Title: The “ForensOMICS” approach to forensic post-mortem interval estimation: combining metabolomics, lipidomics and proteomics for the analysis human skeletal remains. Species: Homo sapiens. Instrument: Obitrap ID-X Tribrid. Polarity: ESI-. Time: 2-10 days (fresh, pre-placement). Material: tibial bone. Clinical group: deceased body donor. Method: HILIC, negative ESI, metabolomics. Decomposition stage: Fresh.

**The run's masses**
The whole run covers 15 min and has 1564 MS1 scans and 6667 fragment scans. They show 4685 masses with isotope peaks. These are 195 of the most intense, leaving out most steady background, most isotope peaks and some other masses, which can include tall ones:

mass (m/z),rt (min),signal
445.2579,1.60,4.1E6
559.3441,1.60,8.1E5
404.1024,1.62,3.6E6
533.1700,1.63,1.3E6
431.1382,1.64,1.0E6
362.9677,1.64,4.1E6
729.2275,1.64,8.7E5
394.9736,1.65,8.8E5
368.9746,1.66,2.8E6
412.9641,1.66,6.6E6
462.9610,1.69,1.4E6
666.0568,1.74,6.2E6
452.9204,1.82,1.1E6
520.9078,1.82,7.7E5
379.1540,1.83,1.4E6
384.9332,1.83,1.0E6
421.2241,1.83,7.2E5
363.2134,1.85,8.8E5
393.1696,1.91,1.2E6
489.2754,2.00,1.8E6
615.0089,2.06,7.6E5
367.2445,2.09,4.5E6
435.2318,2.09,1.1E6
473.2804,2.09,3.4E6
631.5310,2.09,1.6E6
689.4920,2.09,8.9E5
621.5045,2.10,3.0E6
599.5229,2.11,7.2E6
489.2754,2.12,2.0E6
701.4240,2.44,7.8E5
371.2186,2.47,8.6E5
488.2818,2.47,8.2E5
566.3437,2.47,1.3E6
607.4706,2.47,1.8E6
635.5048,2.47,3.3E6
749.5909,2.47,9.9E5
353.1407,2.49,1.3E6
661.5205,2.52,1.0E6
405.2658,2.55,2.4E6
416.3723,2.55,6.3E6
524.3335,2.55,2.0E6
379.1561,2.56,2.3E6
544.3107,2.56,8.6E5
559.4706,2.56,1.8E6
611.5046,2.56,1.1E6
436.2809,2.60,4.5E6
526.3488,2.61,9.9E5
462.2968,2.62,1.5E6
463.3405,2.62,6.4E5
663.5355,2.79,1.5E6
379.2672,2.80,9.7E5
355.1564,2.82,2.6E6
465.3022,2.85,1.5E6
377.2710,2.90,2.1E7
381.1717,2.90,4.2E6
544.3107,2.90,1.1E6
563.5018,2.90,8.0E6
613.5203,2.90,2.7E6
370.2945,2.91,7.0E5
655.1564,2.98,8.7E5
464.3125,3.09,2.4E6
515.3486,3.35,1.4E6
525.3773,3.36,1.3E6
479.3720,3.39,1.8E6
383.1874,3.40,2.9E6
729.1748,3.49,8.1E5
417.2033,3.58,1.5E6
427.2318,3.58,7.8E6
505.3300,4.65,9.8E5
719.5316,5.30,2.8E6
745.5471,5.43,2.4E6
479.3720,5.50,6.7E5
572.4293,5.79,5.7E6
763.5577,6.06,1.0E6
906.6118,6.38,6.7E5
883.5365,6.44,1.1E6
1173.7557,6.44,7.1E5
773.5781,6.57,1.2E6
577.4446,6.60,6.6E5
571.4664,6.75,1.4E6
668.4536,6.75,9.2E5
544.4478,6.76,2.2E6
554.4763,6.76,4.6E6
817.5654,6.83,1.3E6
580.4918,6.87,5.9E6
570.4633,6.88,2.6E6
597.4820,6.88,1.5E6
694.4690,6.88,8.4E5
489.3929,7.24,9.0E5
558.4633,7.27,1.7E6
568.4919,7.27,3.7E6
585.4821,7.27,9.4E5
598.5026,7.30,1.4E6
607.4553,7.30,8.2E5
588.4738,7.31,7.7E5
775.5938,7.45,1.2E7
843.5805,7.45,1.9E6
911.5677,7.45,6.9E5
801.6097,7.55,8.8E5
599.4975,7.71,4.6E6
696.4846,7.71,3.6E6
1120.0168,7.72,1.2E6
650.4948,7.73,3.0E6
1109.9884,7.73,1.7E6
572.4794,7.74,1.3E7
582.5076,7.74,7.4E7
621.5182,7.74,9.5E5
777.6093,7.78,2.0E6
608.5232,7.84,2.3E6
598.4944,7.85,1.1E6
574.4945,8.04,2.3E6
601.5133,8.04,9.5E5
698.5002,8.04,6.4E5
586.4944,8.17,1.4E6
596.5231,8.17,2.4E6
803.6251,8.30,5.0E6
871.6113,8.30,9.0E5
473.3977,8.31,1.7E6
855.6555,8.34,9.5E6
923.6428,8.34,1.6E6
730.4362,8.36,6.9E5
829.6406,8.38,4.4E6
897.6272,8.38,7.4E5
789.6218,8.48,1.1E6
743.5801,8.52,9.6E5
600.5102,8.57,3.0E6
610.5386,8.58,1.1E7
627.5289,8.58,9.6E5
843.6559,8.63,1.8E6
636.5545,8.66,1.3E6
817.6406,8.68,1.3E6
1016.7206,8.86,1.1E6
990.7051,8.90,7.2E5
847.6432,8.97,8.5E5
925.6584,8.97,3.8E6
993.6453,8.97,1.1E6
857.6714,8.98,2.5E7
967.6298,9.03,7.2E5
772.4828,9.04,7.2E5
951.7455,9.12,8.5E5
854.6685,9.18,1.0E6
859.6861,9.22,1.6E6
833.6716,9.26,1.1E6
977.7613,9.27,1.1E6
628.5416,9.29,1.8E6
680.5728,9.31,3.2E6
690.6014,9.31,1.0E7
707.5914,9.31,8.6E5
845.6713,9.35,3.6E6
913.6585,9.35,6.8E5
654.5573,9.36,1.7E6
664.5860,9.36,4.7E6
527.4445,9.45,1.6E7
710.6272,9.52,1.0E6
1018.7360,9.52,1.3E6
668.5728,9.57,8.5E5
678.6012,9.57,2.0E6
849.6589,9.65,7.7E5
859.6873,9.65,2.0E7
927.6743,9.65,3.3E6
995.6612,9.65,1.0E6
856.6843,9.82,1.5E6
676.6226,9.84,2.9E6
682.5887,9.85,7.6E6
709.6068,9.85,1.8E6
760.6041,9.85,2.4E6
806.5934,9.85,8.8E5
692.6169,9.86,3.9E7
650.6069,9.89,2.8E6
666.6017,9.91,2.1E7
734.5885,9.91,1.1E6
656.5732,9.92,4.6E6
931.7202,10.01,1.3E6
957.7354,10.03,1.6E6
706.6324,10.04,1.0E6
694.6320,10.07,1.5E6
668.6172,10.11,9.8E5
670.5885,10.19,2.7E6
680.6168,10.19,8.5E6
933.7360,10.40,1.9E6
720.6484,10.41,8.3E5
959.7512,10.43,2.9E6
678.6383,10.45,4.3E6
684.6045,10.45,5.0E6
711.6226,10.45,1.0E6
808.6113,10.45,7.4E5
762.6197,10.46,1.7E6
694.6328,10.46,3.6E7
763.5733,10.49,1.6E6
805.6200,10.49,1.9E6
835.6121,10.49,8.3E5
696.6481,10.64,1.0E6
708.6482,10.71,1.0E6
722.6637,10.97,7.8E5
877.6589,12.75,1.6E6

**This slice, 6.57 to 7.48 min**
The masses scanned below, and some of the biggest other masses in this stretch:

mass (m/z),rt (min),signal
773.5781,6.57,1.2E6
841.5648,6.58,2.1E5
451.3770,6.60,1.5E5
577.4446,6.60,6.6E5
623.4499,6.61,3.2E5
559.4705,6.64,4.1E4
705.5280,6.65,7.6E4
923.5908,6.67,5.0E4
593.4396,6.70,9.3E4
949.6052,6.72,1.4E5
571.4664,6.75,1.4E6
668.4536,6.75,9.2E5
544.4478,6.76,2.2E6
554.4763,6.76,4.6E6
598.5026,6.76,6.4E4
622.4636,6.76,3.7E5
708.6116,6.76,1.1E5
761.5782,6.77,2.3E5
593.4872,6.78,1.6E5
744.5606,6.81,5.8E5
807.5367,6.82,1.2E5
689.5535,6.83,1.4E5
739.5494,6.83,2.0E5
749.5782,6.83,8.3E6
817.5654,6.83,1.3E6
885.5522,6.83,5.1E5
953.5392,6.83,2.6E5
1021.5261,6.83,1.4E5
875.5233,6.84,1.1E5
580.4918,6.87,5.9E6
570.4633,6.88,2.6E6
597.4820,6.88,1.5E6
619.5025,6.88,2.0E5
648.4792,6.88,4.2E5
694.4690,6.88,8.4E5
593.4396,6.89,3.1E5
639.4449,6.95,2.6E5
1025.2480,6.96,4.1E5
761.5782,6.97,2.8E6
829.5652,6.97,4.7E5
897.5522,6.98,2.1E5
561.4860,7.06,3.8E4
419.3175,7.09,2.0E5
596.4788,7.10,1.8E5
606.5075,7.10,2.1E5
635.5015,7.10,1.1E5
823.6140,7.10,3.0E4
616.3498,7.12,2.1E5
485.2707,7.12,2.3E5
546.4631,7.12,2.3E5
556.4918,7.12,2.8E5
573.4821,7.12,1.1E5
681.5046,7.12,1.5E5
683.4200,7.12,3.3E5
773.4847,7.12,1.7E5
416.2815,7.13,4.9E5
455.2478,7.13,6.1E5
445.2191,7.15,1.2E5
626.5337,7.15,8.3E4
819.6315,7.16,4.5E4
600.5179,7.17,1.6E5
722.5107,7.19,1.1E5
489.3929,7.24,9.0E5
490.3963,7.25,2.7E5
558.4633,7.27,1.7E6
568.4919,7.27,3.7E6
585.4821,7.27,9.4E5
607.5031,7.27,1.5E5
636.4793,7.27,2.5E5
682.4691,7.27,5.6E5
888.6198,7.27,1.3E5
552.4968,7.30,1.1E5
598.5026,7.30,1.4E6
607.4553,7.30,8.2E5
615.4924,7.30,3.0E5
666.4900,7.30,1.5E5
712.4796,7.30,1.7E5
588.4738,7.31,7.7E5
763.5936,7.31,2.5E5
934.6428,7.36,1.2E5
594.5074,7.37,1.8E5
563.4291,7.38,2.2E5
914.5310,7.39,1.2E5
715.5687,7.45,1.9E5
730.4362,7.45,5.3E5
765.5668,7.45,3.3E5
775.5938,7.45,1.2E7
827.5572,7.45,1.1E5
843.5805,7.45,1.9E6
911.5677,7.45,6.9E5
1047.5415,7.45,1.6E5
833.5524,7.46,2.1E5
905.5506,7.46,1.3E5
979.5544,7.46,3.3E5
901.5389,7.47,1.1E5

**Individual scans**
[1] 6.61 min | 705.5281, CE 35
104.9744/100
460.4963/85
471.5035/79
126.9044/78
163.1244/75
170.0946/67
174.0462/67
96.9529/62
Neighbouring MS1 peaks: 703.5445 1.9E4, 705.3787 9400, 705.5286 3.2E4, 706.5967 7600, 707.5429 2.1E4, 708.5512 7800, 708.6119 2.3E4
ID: Best ion formula, uncertain: C42H73O8-. This scan alone may not settle the call. Much of the strong signal is not assigned to this ion.

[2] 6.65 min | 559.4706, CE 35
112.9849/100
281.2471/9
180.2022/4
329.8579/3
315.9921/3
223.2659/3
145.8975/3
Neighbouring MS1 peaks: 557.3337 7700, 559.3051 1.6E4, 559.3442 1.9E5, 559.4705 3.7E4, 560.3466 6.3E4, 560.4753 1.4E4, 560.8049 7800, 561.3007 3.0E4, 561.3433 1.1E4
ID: Composition C36H63O4-; not identified further. This scan alone may not settle the call. Much of the strong signal is not assigned to this ion. The spectrum may be mixed.

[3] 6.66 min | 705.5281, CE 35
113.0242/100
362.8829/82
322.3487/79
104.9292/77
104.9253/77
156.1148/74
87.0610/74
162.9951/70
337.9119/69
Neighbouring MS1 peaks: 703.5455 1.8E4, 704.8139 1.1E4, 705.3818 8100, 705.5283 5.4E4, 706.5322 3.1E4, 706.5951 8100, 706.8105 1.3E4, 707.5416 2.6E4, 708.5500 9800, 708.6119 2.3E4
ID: Best ion formula, uncertain: C42H73O8-. This scan alone may not settle the call. Much of the strong signal is not assigned to this ion.

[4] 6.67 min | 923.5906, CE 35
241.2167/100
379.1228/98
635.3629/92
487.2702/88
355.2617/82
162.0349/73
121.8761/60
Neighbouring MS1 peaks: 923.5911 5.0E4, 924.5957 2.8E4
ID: Best ion formula, uncertain: C47H87O17-.

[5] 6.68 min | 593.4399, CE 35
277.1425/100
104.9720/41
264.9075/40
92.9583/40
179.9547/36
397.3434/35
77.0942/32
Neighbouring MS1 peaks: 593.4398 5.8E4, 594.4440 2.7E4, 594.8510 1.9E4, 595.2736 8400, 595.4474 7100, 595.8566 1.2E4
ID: Best ion formula, uncertain: C35H61O7-. This scan alone may not settle the call. Much of the strong signal is not assigned to this ion.

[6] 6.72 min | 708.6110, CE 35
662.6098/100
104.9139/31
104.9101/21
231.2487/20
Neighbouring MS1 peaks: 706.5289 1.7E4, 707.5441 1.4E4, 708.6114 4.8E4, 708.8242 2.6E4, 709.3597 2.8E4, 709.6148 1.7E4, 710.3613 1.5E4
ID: Best ion formula, uncertain: C43H82NO6-.

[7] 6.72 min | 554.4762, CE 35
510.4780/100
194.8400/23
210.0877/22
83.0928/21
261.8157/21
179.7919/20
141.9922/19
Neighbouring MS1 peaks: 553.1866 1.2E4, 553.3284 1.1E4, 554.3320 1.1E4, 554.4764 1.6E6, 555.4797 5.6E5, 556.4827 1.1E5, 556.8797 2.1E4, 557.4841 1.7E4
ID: Composition C33H64NO5-; not identified further. This scan alone may not settle the call. Much of the strong signal is not assigned to this ion.

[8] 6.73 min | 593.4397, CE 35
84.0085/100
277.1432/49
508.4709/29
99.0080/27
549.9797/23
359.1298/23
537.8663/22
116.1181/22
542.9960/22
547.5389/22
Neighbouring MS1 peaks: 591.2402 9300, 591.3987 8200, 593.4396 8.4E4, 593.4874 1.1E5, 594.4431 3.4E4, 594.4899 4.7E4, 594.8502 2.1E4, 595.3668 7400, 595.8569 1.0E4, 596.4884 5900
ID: Best ion formula, uncertain: C35H61O7-. This scan alone may not settle the call. Much of the strong signal is not assigned to this ion. The spectrum may be mixed.

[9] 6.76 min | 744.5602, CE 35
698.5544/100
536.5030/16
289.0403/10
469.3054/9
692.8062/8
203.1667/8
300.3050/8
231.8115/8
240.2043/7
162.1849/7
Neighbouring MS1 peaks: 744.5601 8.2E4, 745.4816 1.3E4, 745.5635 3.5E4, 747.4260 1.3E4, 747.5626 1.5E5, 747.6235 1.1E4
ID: Composition C41H78NO10-; not identified further. Class: Sphingolipids. This scan alone may not settle the call.

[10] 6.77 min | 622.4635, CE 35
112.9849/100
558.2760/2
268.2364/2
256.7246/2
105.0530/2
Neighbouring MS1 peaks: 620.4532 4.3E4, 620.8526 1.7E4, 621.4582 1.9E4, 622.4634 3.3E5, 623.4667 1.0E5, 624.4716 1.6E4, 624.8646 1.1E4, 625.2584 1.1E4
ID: Elutes with scan 7, and the two masses fit one molecule, C32H63NO3, as [M+HCOO]- there and [M+HCOO+HCOONa]- here. So this ion is probably C34H65NNaO7-.

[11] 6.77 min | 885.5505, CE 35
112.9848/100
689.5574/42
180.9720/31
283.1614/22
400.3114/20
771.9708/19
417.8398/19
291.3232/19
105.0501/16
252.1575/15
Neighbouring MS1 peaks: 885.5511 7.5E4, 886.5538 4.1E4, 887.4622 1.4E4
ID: Best ion formula, uncertain: C47H82O13P-. This scan alone may not settle the call. Much of the strong signal is not assigned to this ion.

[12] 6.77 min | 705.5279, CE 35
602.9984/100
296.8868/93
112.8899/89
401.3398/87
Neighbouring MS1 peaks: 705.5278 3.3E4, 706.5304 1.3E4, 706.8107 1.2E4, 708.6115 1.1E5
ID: Best ion formula, uncertain: C42H73O8-. This scan alone may not settle the call. Much of the strong signal is not assigned to this ion.

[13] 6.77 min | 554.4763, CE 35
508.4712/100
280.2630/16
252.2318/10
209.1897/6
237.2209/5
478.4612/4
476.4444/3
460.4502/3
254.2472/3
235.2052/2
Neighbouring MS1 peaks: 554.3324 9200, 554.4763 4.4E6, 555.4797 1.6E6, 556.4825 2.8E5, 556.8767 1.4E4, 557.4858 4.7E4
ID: Composition C33H64NO5-; not identified further. Class: Sphingolipids.

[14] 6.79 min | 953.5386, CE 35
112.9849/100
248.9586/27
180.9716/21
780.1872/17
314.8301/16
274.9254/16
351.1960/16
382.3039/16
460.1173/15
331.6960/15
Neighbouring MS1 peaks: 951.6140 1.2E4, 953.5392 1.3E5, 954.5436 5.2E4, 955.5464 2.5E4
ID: Comes out with scan 11, and together they fit one molecule, C46H81O11P, as [M+HCOO]- there and [M+HCOO+HCOONa]- here. Going by this scan only: Tentatively the lipid PI 38:4 (C47H83O13P, [M-H+HCOONa]-). This ion alone may not settle the call.

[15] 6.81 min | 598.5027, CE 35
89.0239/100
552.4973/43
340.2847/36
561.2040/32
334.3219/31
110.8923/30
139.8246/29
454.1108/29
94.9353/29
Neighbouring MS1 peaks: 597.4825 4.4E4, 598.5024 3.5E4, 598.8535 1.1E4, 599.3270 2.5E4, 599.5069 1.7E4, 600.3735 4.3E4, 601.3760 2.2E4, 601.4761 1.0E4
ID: Best ion formula, uncertain: C35H68NO6-.

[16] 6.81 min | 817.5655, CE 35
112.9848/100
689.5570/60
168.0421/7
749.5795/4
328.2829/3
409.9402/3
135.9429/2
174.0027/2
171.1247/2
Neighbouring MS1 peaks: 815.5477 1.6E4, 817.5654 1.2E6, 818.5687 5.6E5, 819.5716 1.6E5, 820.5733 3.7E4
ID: Composition C41H83N2NaO10P-; not identified further. This ion alone may not settle the call.

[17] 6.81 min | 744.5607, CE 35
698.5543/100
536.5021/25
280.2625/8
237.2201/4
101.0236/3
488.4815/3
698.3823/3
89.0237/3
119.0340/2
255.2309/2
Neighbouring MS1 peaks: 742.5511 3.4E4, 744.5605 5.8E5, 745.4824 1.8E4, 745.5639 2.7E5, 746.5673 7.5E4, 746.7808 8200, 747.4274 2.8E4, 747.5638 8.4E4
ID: Composition C41H78NO10-; not identified further. Class: Sphingolipids.

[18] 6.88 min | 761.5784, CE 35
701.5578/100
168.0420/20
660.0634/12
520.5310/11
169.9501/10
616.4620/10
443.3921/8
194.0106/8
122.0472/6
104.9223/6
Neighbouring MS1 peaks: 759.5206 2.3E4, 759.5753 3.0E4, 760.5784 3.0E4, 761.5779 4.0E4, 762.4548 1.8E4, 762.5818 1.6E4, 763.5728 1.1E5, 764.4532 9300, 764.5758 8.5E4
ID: Level 3: SM 35:1;O2 | C40H81N2O6P | [M+HCOO]-.

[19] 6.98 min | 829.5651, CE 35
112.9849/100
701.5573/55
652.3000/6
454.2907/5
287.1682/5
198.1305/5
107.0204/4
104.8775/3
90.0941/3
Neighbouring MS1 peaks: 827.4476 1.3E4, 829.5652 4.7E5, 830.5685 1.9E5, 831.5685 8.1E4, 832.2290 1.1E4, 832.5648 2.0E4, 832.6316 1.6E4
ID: Comes out with scan 18, and the two masses fit one molecule, C40H81N2O6P, as [M+HCOO]- there and [M+HCOO+HCOONa]- here. That would make the ion C42H83N2NaO10P-.

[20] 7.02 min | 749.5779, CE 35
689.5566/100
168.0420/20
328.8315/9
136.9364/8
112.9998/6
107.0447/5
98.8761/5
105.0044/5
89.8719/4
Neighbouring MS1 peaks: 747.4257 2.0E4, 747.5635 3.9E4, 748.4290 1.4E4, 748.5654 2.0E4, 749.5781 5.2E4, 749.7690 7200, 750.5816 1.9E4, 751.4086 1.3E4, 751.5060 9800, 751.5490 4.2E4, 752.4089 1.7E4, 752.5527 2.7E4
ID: Fragments are those of a sphingomyelin. Mass fits SM 34:0;O2, C39H81N2O6P, as [M+HCOO]-.

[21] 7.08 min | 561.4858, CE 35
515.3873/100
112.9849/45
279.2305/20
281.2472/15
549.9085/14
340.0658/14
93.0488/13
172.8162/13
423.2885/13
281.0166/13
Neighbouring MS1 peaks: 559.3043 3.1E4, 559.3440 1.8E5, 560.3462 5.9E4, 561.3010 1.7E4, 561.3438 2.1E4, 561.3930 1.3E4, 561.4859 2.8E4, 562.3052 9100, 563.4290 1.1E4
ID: Composition C36H65O4-; not identified further. This scan alone may not settle the call. Much of the strong signal is not assigned to this ion. The spectrum may be mixed.

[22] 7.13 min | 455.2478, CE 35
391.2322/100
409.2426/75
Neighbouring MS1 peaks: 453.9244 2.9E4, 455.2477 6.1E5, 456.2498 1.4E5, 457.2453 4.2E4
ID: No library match. Formula candidates: C20H39O11-, score 0.64. Precursor loses CH2O2 to 409.2426, CH2O2 + H2O to 391.2322.

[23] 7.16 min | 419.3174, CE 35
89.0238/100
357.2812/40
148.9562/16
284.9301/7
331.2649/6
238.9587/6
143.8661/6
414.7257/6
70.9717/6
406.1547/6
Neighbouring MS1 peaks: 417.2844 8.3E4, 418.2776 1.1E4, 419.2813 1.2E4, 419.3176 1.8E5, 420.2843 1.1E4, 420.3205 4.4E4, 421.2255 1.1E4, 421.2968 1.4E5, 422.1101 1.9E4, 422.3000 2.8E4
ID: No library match. Formula candidates: C26H43O4-, score 0.68. The first would be C26H44O4 as [M-H]-.

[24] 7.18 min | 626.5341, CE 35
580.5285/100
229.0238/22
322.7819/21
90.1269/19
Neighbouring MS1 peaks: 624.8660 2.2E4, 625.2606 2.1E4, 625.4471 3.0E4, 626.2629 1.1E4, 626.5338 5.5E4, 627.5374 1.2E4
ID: Best ion formula, uncertain: C37H72NO6-.

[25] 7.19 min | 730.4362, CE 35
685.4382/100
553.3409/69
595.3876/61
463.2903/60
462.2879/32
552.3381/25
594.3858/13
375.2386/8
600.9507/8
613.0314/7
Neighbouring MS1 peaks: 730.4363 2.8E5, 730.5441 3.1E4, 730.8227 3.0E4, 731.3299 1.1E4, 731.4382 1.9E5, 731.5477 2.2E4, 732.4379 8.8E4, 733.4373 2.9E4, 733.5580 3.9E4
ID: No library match. Formula candidates: C37H64NO13-, score 0.35.

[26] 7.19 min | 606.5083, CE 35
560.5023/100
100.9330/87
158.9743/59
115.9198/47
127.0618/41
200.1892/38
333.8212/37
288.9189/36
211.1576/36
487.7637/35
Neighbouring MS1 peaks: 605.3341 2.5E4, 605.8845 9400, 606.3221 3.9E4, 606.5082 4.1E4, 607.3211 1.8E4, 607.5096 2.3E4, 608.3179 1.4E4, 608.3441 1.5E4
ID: Best ion formula, uncertain: C37H68NO5-. Much of the strong signal is not assigned to this ion. The spectrum may be mixed.

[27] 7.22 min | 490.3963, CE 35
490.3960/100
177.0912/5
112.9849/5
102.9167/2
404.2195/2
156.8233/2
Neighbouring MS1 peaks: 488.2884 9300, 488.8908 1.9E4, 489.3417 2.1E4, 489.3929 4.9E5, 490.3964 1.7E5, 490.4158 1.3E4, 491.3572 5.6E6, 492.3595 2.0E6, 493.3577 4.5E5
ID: Composition C31H53O4-; not identified further. What was isolated is the M+1 isotope of that ion.

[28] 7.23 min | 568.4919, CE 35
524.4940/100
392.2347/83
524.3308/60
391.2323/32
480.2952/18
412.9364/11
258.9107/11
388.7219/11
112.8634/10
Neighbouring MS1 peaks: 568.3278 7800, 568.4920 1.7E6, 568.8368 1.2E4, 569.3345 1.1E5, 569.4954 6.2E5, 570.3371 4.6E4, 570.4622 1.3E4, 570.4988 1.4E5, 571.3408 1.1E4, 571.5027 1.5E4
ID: Best ion formula, uncertain: C34H66NO5-. This scan alone may not settle the call. Much of the strong signal is not assigned to this ion.

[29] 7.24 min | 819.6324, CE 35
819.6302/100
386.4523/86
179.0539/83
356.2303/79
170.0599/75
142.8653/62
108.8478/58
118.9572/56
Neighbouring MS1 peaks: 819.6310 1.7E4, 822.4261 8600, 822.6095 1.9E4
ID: Composition C49H87O9-; not identified further. This scan alone may not settle the call. Much of the strong signal is not assigned to this ion.

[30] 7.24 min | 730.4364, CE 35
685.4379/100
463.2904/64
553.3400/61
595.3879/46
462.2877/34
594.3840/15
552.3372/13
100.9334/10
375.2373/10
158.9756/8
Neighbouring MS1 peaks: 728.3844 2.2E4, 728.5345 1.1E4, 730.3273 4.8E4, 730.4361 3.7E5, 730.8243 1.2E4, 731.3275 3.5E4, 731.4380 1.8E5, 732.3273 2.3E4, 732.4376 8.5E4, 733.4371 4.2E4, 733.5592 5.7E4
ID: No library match. Formula candidates: C37H64NO13-, score 0.39.

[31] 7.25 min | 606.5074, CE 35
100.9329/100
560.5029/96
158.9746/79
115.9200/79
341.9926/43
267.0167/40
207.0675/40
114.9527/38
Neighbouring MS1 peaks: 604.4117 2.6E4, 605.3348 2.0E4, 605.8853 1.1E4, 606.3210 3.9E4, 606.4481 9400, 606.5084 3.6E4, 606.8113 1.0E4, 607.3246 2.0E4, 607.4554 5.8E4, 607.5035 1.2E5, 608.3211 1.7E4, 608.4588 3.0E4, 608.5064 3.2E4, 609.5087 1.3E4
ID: Best ion formula, uncertain: C37H68NO5-. Much of the strong signal is not assigned to this ion. The spectrum may be mixed.

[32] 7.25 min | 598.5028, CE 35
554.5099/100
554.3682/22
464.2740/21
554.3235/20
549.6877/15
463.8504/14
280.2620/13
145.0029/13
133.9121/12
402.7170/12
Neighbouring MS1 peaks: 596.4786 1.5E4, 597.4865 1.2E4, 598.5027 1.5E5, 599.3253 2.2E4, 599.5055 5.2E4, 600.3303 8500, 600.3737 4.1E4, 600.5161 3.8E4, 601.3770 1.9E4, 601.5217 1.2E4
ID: Composition C35H68NO6-; not identified further. This scan alone may not settle the call.

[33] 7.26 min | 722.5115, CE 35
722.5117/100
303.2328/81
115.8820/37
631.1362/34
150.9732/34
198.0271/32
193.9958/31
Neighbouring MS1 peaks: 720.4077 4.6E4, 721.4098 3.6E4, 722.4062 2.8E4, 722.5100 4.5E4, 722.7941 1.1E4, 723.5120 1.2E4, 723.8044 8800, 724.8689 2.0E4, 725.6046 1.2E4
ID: Best ion formula, uncertain: C41H73NO7P-.

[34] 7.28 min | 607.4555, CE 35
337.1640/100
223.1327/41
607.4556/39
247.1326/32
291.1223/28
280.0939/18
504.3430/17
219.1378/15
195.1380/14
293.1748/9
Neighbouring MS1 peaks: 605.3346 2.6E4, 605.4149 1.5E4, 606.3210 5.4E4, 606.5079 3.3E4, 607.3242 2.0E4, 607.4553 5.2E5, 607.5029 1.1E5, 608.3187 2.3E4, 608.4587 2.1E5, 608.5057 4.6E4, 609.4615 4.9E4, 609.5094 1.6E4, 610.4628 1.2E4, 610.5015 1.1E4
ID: C36H63O7-; most likely C36H64O7 as [M-H]-. No structure assigned.

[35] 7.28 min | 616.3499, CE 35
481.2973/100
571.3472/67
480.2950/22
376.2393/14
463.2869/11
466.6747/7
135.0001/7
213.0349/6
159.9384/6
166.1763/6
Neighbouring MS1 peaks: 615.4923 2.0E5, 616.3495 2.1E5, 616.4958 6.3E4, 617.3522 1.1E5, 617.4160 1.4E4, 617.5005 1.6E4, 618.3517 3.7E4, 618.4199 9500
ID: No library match. Formula candidates: C31H54NO9S-, score 0.29.

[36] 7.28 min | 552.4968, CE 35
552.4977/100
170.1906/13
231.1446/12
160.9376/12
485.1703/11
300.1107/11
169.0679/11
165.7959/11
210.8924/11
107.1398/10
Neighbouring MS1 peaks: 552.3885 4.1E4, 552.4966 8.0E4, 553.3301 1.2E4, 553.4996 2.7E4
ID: Comes out with scan 32, and together they fit one molecule, C34H67NO4, as [M+HCOO]- there and [M-H]- here. So this ion is probably C34H66NO4-.

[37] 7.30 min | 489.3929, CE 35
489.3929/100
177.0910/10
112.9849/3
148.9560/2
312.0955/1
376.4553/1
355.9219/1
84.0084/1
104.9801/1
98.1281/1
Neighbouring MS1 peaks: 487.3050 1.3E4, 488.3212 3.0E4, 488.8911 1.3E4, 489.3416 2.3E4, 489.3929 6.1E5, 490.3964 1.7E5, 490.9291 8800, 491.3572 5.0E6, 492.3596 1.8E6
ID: Best ion formula, uncertain: C31H53O4-. This scan alone may not settle the call.

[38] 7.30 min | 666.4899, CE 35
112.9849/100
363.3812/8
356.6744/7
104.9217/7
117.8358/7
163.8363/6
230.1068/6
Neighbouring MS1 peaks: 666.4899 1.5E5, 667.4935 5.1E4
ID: Appears at about the same time as scan 32, and together they fit one molecule, C34H67NO4, as [M+HCOO]- there and [M+HCOO+HCOONa]- here. So this ion is probably C36H69NNaO8-.

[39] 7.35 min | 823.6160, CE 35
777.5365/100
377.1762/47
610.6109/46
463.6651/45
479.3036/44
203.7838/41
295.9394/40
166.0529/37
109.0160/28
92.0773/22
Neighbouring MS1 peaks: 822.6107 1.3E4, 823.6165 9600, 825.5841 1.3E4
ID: Best ion formula, uncertain: C43H88N2O10P-. This ion alone may not settle the call.

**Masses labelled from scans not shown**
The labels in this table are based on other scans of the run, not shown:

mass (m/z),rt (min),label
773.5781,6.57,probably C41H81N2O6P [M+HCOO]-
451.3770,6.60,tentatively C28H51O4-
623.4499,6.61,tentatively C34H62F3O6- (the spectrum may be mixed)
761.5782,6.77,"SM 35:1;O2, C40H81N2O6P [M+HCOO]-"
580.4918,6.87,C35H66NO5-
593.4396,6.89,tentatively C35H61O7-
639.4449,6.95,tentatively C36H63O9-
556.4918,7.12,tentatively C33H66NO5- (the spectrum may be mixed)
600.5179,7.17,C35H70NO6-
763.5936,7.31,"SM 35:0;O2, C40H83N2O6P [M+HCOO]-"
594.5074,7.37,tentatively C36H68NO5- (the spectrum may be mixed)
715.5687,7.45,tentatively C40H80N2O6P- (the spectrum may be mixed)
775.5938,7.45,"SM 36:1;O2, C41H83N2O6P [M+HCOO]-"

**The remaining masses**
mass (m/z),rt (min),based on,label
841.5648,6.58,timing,probably [M+HCOO+HCOONa]- of the molecule that gives 773.5781 (C41H81N2O6P)
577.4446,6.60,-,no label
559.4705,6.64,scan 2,probably C36H63O4- (the spectrum may be mixed)
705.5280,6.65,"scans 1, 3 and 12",tentatively C42H73O8- (the spectrum may be mixed)
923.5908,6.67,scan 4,tentatively C47H87O17-
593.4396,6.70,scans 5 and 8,tentatively C35H61O7- (the spectrum may be mixed)
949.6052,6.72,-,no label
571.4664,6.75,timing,probably [M+NO3]- of the molecule that gives 554.4763 (C32H63NO3)
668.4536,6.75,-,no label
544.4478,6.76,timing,probably [M+Cl]- of the molecule that gives 554.4763 (C32H63NO3)
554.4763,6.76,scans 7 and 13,"probably C33H64NO5- (the spectrum may be mixed), which with 544.4478, 571.4664 and 622.4636 fits [M+HCOO]- of C32H63NO3"
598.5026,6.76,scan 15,tentatively C35H68NO6-
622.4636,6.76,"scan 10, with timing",probably [M+HCOO+HCOONa]- of the molecule that gives 554.4763 (C32H63NO3)
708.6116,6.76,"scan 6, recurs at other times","tentatively C43H82NO6- (perhaps background, or a peak's tail)"
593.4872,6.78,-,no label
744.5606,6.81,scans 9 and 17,probably C41H78NO10-
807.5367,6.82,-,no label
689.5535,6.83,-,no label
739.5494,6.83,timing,probably [M+Cl]- of the molecule that gives 749.5782 (SM 34:0;O2)
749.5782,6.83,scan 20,"SM 34:0;O2, C39H81N2O6P [M+HCOO]-"
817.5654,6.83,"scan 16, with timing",probably [M+HCOO+HCOONa]- of the molecule that gives 749.5782 (SM 34:0;O2)
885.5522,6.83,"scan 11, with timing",probably [M-H]- of the molecule that gives 953.5392 (tentatively PI 38:4)
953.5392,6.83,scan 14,"tentatively PI 38:4, C47H83O13P [M-H+HCOONa]-"
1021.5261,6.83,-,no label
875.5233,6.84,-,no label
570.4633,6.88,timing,probably [M+Cl]- of the molecule that gives 580.4918 (C34H65NO3)
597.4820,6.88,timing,probably [M+NO3]- of the molecule that gives 580.4918 (C34H65NO3)
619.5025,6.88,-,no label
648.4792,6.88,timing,probably [M+HCOO+HCOONa]- of the molecule that gives 580.4918 (C34H65NO3)
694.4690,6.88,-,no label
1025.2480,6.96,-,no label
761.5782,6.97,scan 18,"SM 35:1;O2, C40H81N2O6P [M+HCOO]-"
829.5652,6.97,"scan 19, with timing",probably [M+HCOO+HCOONa]- of the molecule that gives 761.5782 (SM 35:1;O2)
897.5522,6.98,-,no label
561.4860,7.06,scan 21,probably C36H65O4- (the spectrum may be mixed)
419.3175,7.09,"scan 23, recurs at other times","no label (perhaps background, or a peak's tail)"
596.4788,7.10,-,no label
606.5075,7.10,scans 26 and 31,tentatively C37H68NO5- (the spectrum may be mixed)
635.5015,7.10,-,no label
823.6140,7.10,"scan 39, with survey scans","probably an isotope peak of 822.6099, and not the ion that its scan alone suggests"
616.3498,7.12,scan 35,no label
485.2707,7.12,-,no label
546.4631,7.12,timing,probably [M+Cl]- of the molecule that gives 556.4918 (tentatively C32H65NO3)
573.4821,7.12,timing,probably [M+NO3]- of the molecule that gives 556.4918 (tentatively C32H65NO3)
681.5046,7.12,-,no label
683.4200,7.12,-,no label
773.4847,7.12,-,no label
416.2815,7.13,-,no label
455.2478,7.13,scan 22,no label
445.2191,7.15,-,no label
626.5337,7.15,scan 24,tentatively C37H72NO6-
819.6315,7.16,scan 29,probably C49H87O9- (the spectrum may be mixed)
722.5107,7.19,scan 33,tentatively C41H73NO7P-
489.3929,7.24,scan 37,tentatively C31H53O4-
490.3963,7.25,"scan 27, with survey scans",probably an isotope peak of 489.3929
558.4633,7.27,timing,probably [M+Cl]- of the molecule that gives 568.4919 (tentatively C33H65NO3)
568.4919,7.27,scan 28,"tentatively C34H66NO5- (the spectrum may be mixed), which with 558.4633, 585.4821 and 636.4793 fits [M+HCOO]- of C33H65NO3"
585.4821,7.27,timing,probably [M+NO3]- of the molecule that gives 568.4919 (tentatively C33H65NO3)
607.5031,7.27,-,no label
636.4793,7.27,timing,probably [M+HCOO+HCOONa]- of the molecule that gives 568.4919 (tentatively C33H65NO3)
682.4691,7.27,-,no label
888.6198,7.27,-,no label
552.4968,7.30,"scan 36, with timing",probably [M-H]- of the molecule that gives 598.5026 (C34H67NO4)
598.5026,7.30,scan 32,"probably C35H68NO6-, which with 552.4968, 588.4738, 615.4924 and 666.4900 fits [M+HCOO]- of C34H67NO4"
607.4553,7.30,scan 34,probably C36H64O7 [M-H]-
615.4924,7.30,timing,probably [M+NO3]- of the molecule that gives 598.5026 (C34H67NO4)
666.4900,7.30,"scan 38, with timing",probably [M+HCOO+HCOONa]- of the molecule that gives 598.5026 (C34H67NO4)
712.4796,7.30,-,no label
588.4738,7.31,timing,probably [M+Cl]- of the molecule that gives 598.5026 (C34H67NO4)
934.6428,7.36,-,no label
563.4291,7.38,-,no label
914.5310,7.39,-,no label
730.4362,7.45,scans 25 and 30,no label
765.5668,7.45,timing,probably [M+Cl]- of the molecule that gives 775.5938 (SM 36:1;O2)
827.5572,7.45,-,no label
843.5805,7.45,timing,probably [M+HCOO+HCOONa]- of the molecule that gives 775.5938 (SM 36:1;O2)
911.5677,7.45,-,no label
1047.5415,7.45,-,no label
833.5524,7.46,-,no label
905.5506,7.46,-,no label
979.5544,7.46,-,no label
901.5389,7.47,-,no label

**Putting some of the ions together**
- At 6.57 min, 2 masses probably come from one molecule, C41H81N2O6P: 773.5781 [M+HCOO]- and 841.5648 [M+HCOO+HCOONa]-.
- At 6.76 min, 4 masses probably come from one molecule, C32H63NO3: 554.4763 [M+HCOO]-, 544.4478 [M+Cl]-, 571.4664 [M+NO3]- and 622.4636 [M+HCOO+HCOONa]-.
- At 6.83 min, 3 masses probably come from one molecule, SM 34:0;O2 (C39H81N2O6P): 749.5782 [M+HCOO]-, 739.5494 [M+Cl]- and 817.5654 [M+HCOO+HCOONa]-.
- At 6.83 min, 2 masses probably come from one molecule, tentatively PI 38:4 (C47H83O13P): 953.5392 [M-H+HCOONa]- and 885.5522 [M-H]-.
- At 6.87 min, 4 masses probably come from one molecule, C34H65NO3: 580.4918 [M+HCOO]-, 570.4633 [M+Cl]-, 597.4820 [M+NO3]- and 648.4792 [M+HCOO+HCOONa]-.
- At 6.97 min, 2 masses probably come from one molecule, SM 35:1;O2 (C40H81N2O6P): 761.5782 [M+HCOO]- and 829.5652 [M+HCOO+HCOONa]-.
- At 7.12 min, 3 masses probably come from one molecule, C32H65NO3: 556.4918 [M+HCOO]-, 546.4631 [M+Cl]- and 573.4821 [M+NO3]-.
- At 7.27 min, 4 masses probably come from one molecule, C33H65NO3: 568.4919 [M+HCOO]-, 558.4633 [M+Cl]-, 585.4821 [M+NO3]- and 636.4793 [M+HCOO+HCOONa]-.
- At 7.30 min, 5 masses probably come from one molecule, C34H67NO4: 598.5026 [M+HCOO]-, 552.4968 [M-H]-, 588.4738 [M+Cl]-, 615.4924 [M+NO3]- and 666.4900 [M+HCOO+HCOONa]-.
- At 7.45 min, 3 masses probably come from one molecule, SM 36:1;O2 (C41H83N2O6P): 775.5938 [M+HCOO]-, 765.5668 [M+Cl]- and 843.5805 [M+HCOO+HCOONa]-.